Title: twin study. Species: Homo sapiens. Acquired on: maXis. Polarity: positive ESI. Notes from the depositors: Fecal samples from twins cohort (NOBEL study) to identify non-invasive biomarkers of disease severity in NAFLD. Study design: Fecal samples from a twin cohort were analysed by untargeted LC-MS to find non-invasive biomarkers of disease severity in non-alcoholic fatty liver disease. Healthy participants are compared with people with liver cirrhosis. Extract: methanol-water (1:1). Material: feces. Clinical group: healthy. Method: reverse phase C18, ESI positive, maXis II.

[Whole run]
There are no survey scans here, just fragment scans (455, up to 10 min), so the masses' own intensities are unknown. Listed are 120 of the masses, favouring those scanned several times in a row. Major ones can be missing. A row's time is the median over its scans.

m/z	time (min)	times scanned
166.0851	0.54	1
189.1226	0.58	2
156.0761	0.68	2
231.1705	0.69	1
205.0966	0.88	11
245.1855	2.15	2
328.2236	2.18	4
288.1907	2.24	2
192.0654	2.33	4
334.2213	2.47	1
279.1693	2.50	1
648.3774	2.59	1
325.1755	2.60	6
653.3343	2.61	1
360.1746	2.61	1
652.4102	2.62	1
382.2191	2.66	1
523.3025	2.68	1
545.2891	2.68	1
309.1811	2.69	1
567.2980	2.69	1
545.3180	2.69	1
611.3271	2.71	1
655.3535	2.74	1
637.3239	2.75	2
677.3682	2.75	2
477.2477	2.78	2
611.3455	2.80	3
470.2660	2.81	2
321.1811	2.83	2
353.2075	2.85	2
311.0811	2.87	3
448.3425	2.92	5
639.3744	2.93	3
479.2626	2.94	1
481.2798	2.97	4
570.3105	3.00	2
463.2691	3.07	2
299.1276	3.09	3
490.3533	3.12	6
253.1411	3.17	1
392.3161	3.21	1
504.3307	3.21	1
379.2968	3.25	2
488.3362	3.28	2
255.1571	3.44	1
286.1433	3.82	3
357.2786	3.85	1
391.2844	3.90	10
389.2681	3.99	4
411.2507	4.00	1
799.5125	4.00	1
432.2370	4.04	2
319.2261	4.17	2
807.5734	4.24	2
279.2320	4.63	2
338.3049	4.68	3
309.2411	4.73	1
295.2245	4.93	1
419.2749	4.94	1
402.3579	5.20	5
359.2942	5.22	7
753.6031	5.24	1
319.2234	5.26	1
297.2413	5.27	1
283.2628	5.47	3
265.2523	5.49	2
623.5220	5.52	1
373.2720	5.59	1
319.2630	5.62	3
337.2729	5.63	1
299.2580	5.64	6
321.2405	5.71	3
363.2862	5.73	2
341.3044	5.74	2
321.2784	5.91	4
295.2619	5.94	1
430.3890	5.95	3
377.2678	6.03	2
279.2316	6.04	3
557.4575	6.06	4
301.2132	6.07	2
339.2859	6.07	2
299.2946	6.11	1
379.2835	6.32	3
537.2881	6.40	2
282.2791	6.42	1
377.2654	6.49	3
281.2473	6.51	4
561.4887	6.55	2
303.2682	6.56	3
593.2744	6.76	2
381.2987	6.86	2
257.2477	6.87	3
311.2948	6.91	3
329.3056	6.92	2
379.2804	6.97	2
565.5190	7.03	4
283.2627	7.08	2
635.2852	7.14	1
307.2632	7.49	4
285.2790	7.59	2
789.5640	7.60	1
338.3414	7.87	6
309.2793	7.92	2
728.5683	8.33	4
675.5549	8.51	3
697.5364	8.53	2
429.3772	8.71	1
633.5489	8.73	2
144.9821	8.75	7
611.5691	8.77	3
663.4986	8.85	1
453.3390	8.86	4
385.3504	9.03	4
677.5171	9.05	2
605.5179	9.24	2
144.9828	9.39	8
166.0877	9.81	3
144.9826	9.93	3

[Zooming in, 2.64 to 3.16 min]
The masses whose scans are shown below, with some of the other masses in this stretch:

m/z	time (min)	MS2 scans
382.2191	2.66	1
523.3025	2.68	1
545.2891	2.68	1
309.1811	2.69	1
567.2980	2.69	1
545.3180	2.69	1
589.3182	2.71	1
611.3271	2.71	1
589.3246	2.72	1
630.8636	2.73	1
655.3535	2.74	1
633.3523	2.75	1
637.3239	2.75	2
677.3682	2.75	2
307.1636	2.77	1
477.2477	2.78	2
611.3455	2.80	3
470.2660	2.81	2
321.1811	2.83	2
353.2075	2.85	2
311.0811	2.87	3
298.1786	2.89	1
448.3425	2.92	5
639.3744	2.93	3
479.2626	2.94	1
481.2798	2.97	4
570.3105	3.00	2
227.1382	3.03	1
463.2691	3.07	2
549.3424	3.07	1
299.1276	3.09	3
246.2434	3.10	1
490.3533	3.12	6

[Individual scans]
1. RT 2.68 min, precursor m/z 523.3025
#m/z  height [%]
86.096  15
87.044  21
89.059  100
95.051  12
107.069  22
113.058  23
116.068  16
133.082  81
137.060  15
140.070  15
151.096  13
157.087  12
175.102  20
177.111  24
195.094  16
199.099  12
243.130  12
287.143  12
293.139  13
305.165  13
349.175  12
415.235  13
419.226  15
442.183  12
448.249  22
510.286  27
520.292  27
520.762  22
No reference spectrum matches. No formula scored well. Small ions: 107.069 C4H11O3+, 89.059 C4H9O2+, 87.044 C4H7O2+, 86.096 C5H12N+. Commonly read as 89.059 (polyethylene glycol unit), 86.096 (leucine or isoleucine immonium), though other structures fit.

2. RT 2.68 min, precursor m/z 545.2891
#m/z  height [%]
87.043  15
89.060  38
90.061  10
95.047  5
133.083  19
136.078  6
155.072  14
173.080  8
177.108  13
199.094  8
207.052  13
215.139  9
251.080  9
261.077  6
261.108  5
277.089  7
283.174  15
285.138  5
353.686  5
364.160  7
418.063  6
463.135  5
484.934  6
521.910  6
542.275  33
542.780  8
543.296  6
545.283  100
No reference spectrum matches. No formula scored well. Small ions: 89.060 C4H9O2+, 87.043 C4H7O2+. Commonly read as 89.060 (polyethylene glycol unit), though other structures fit.

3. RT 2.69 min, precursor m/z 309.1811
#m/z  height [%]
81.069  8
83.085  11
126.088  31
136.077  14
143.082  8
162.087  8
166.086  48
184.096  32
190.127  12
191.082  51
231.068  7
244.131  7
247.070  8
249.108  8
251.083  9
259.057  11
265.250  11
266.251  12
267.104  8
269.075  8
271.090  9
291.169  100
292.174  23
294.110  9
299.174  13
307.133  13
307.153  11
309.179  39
Fragment formulas: 291.169 C16H23N2O3+, 184.096 C9H14NO3+, 166.086 C9H12NO2+, 143.082 C6H11N2O2+, 83.085 C6H11+, 81.069 C6H9+. Likely formula C16H24N2O4 ([M+H]+, ion C16H25N2O4+).

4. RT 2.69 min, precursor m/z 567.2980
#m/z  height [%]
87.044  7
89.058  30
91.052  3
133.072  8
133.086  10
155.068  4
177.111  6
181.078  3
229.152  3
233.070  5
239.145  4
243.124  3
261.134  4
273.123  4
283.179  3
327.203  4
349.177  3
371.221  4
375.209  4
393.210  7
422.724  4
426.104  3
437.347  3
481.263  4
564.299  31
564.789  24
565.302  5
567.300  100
Composition C24H48NaO13+; not identified further. Another ion of the same compound would help confirm this.

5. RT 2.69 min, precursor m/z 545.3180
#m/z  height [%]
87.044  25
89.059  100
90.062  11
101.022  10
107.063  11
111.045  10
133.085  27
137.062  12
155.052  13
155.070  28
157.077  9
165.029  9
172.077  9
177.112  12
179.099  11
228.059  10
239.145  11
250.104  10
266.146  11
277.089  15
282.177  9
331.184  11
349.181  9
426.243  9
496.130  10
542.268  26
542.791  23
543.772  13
Composition C24H49O13+; not identified further. A better scan would help confirm this.
Structure candidates for C24H48O13 [M+H]+, most likely first: O=CCOCCOCCOCCOCCOCCOCCOCCOCCOCCOCCOCCO, p=16% | not listed, p=84%

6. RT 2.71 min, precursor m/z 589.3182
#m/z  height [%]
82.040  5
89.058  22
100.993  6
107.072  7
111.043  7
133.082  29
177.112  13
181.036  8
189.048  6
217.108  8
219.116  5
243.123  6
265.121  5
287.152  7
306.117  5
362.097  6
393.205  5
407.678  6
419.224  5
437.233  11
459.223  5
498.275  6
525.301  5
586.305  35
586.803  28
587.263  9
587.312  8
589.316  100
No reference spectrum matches. No formula scored well. Precursor loses CH2O2 + H2O to 525.301.

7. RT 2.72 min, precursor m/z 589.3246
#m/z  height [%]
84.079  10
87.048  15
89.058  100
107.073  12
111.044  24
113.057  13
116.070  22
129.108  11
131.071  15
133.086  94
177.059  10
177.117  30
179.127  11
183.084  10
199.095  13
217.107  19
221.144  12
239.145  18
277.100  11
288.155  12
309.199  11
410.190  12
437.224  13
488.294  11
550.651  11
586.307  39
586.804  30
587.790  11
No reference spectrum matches. No formula scored well. Small ions: 133.086 C6H13O3+, 131.071 C6H11O3+, 116.070 C5H10NO2+, 111.044 C6H7O2+, 84.079 C5H10N+. Commonly read as 133.086 (polyethylene glycol unit), though other structures fit.

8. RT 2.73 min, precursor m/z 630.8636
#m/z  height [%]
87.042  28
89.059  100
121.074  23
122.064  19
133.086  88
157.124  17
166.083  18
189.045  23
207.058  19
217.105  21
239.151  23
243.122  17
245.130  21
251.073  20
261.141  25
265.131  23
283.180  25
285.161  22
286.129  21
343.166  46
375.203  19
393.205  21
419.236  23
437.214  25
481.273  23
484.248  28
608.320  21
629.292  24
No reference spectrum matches. No formula scored well. Small ions: 133.086 C6H13O3+, 89.059 C4H9O2+. Commonly read as 133.086 (polyethylene glycol unit), 89.059 (polyethylene glycol unit), though other structures fit.

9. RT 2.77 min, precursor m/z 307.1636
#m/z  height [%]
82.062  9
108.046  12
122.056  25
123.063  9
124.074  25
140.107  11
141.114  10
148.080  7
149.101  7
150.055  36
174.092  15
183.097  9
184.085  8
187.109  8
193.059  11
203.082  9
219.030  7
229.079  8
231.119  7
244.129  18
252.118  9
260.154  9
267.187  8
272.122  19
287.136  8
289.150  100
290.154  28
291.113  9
Ion formula probably C16H23N2O4+. A better scan would help confirm this.

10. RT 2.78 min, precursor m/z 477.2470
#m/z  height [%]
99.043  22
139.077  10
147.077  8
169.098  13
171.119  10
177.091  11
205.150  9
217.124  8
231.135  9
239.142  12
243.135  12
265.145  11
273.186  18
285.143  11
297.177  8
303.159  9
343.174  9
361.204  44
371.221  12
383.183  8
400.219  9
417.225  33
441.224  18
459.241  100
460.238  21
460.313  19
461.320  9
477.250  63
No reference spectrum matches. No formula scored well. Precursor loses 2 H2O to 441.224, C2H4O2 to 417.225.

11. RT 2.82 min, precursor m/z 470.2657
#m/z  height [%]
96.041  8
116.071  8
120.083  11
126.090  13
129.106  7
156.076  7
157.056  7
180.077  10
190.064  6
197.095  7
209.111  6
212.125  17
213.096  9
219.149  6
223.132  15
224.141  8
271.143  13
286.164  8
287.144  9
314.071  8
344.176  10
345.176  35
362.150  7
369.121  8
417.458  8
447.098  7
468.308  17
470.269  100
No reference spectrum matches. No formula scored well. Small ions: 156.076 C6H10N3O2+, 116.071 C5H10NO2+.

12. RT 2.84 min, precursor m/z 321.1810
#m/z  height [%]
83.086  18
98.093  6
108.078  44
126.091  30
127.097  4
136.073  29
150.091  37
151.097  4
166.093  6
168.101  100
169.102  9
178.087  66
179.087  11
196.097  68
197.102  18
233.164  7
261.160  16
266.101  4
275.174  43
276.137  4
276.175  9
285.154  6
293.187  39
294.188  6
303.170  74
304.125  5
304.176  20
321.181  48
Likely formula C17H24N2O4 ([M+H]+, ion C17H25N2O4+). A better scan would help confirm this.

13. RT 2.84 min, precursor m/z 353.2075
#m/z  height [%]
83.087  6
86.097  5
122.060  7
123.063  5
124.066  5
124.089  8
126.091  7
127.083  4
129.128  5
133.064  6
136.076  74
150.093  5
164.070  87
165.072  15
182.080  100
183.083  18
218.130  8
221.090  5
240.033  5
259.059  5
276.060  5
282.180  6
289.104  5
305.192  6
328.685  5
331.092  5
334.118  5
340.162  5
Assigned ions: 182.080 C9H12NO3+, 164.070 C9H10NO2+, 136.076 C8H10NO+, 133.064 C9H9O+, 126.091 C7H12NO+, 122.060 C7H8NO+. Ion formula probably C18H29N2O5+.

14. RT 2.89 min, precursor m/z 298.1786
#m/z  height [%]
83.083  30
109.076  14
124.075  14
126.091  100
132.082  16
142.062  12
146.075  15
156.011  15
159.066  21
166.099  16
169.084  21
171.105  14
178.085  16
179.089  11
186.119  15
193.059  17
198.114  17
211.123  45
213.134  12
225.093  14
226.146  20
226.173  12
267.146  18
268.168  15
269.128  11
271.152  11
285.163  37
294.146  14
Ion formula probably C19H24NO2+. A better scan would help confirm this. Some main peaks are unassigned, so the spectrum may be mixed.

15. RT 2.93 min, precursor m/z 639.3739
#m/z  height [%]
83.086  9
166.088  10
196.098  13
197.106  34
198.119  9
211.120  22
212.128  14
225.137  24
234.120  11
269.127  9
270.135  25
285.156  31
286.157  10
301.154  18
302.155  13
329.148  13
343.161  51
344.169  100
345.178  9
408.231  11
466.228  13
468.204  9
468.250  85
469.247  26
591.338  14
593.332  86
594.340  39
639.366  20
Likely formula C35H50N4O7 ([M+H]+, ion C35H51N4O7+). A better scan would help confirm this.

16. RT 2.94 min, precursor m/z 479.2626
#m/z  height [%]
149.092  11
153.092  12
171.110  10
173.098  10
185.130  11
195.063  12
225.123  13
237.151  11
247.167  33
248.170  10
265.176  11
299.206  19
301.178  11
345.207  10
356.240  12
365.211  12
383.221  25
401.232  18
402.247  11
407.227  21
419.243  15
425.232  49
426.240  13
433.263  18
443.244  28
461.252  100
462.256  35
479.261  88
Fragments: 461.252 C26H37O7+, 425.232 C26H33O5+, 419.243 C24H35O6+, 401.232 C24H33O5+, 383.221 C24H31O4+, 247.167 C16H23O2+. Ion formula probably C26H39O8+.

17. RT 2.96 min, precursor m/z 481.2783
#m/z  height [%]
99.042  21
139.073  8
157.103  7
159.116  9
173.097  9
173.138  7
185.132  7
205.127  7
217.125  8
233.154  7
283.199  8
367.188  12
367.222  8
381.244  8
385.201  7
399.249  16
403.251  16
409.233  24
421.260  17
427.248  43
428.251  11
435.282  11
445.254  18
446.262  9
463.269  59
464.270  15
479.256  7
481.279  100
Assigned product ions: 463.269 C26H39O7+, 445.254 C26H37O6+, 427.248 C26H35O5+, 409.233 C26H33O4+, 399.249 C25H35O4+, 367.188 C23H27O4+. Likely formula C26H40O8 ([M+H]+, ion C26H41O8+).

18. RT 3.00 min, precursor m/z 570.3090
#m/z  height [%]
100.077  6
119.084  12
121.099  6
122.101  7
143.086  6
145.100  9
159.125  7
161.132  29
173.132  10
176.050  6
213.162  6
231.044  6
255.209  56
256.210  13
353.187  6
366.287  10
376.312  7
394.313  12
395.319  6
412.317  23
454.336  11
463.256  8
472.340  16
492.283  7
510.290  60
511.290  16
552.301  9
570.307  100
Assigned product ions: 472.340 C29H46NO4+, 256.210 C15H30NS+, 255.209 C19H27+, 173.132 C13H17+, 161.132 C12H17+, 119.084 C9H11+. Ion formula probably C29H48NO8S+.

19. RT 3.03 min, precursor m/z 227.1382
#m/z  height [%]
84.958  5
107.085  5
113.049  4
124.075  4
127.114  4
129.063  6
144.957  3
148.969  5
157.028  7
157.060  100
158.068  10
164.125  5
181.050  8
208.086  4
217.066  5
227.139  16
Tentatively pentobarbital, CCCC(C)C1(CC)C(=O)NC(=O)NC1=O (C11H18N2O3, [M+H]+). Class: Azolidines. A better scan would help confirm this.
Structure candidates for C11H18N2O3 [M+H]+, most likely first: pentobarbital, CCCC(C)C1(CC)C(=O)NC(=O)NC1=O, p=69% | not listed, p=31%

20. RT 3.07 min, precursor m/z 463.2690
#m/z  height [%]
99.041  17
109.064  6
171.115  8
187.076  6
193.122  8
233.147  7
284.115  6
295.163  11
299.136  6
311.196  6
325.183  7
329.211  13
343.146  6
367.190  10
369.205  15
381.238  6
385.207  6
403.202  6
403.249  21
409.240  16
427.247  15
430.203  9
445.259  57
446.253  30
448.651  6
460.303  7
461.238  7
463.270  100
Fragment formulas: 427.247 C26H35O5+, 369.205 C23H29O4+, 367.190 C23H27O4+, 329.211 C21H29O3+, 193.122 C12H17O2+, 171.115 C13H15+. Composition C26H39O7+; not identified further.

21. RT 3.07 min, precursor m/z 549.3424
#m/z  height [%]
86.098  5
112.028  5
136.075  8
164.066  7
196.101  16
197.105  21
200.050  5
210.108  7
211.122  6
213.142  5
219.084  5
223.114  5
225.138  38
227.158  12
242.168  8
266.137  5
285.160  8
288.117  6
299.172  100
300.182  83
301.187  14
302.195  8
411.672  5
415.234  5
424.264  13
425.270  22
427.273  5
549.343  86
Composition C32H45N4O4+; not identified further. A better scan would help confirm this.

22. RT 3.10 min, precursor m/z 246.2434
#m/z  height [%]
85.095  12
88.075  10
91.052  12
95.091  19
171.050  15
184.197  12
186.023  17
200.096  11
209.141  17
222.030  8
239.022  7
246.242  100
Ion formula probably C14H32NO2+. A better scan would help confirm this.

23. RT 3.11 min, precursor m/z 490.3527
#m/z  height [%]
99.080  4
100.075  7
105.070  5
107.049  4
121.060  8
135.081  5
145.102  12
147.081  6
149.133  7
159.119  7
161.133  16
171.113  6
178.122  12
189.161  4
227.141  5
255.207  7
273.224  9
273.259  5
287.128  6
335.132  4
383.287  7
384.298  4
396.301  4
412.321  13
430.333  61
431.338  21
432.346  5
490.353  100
Composition C29H48NO5+; not identified further. A better scan would help confirm this.

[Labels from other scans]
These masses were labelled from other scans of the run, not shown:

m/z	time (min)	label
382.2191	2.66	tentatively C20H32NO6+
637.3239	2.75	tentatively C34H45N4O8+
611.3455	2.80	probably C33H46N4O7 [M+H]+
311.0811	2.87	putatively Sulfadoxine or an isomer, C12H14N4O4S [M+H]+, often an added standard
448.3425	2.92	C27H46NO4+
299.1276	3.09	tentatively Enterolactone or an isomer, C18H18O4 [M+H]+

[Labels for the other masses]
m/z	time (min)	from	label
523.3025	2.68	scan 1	not assigned
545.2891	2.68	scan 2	not assigned
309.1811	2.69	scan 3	probably C16H24N2O4 [M+H]+
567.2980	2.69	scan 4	probably C24H48NaO13+
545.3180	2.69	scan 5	probably C24H49O13+
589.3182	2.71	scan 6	not assigned
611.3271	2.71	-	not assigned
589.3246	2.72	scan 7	not assigned
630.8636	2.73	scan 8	not assigned
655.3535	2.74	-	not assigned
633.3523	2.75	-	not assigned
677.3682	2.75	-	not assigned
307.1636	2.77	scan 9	tentatively C16H23N2O4+
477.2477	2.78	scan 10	not assigned
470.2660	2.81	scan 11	not assigned
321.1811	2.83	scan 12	probably C17H24N2O4 [M+H]+
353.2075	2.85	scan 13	tentatively C18H29N2O5+
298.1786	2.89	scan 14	tentatively C19H24NO2+ (the spectrum may be mixed)
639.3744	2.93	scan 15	probably C35H50N4O7 [M+H]+
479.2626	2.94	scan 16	tentatively C26H39O8+
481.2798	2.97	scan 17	probably C26H40O8 [M+H]+
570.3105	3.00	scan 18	tentatively C29H48NO8S+
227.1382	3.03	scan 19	tentatively pentobarbital, C11H18N2O3 [M+H]+
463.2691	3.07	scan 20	probably C26H39O7+
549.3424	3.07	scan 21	probably C32H45N4O4+
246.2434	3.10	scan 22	tentatively C14H32NO2+
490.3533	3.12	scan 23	probably C29H48NO5+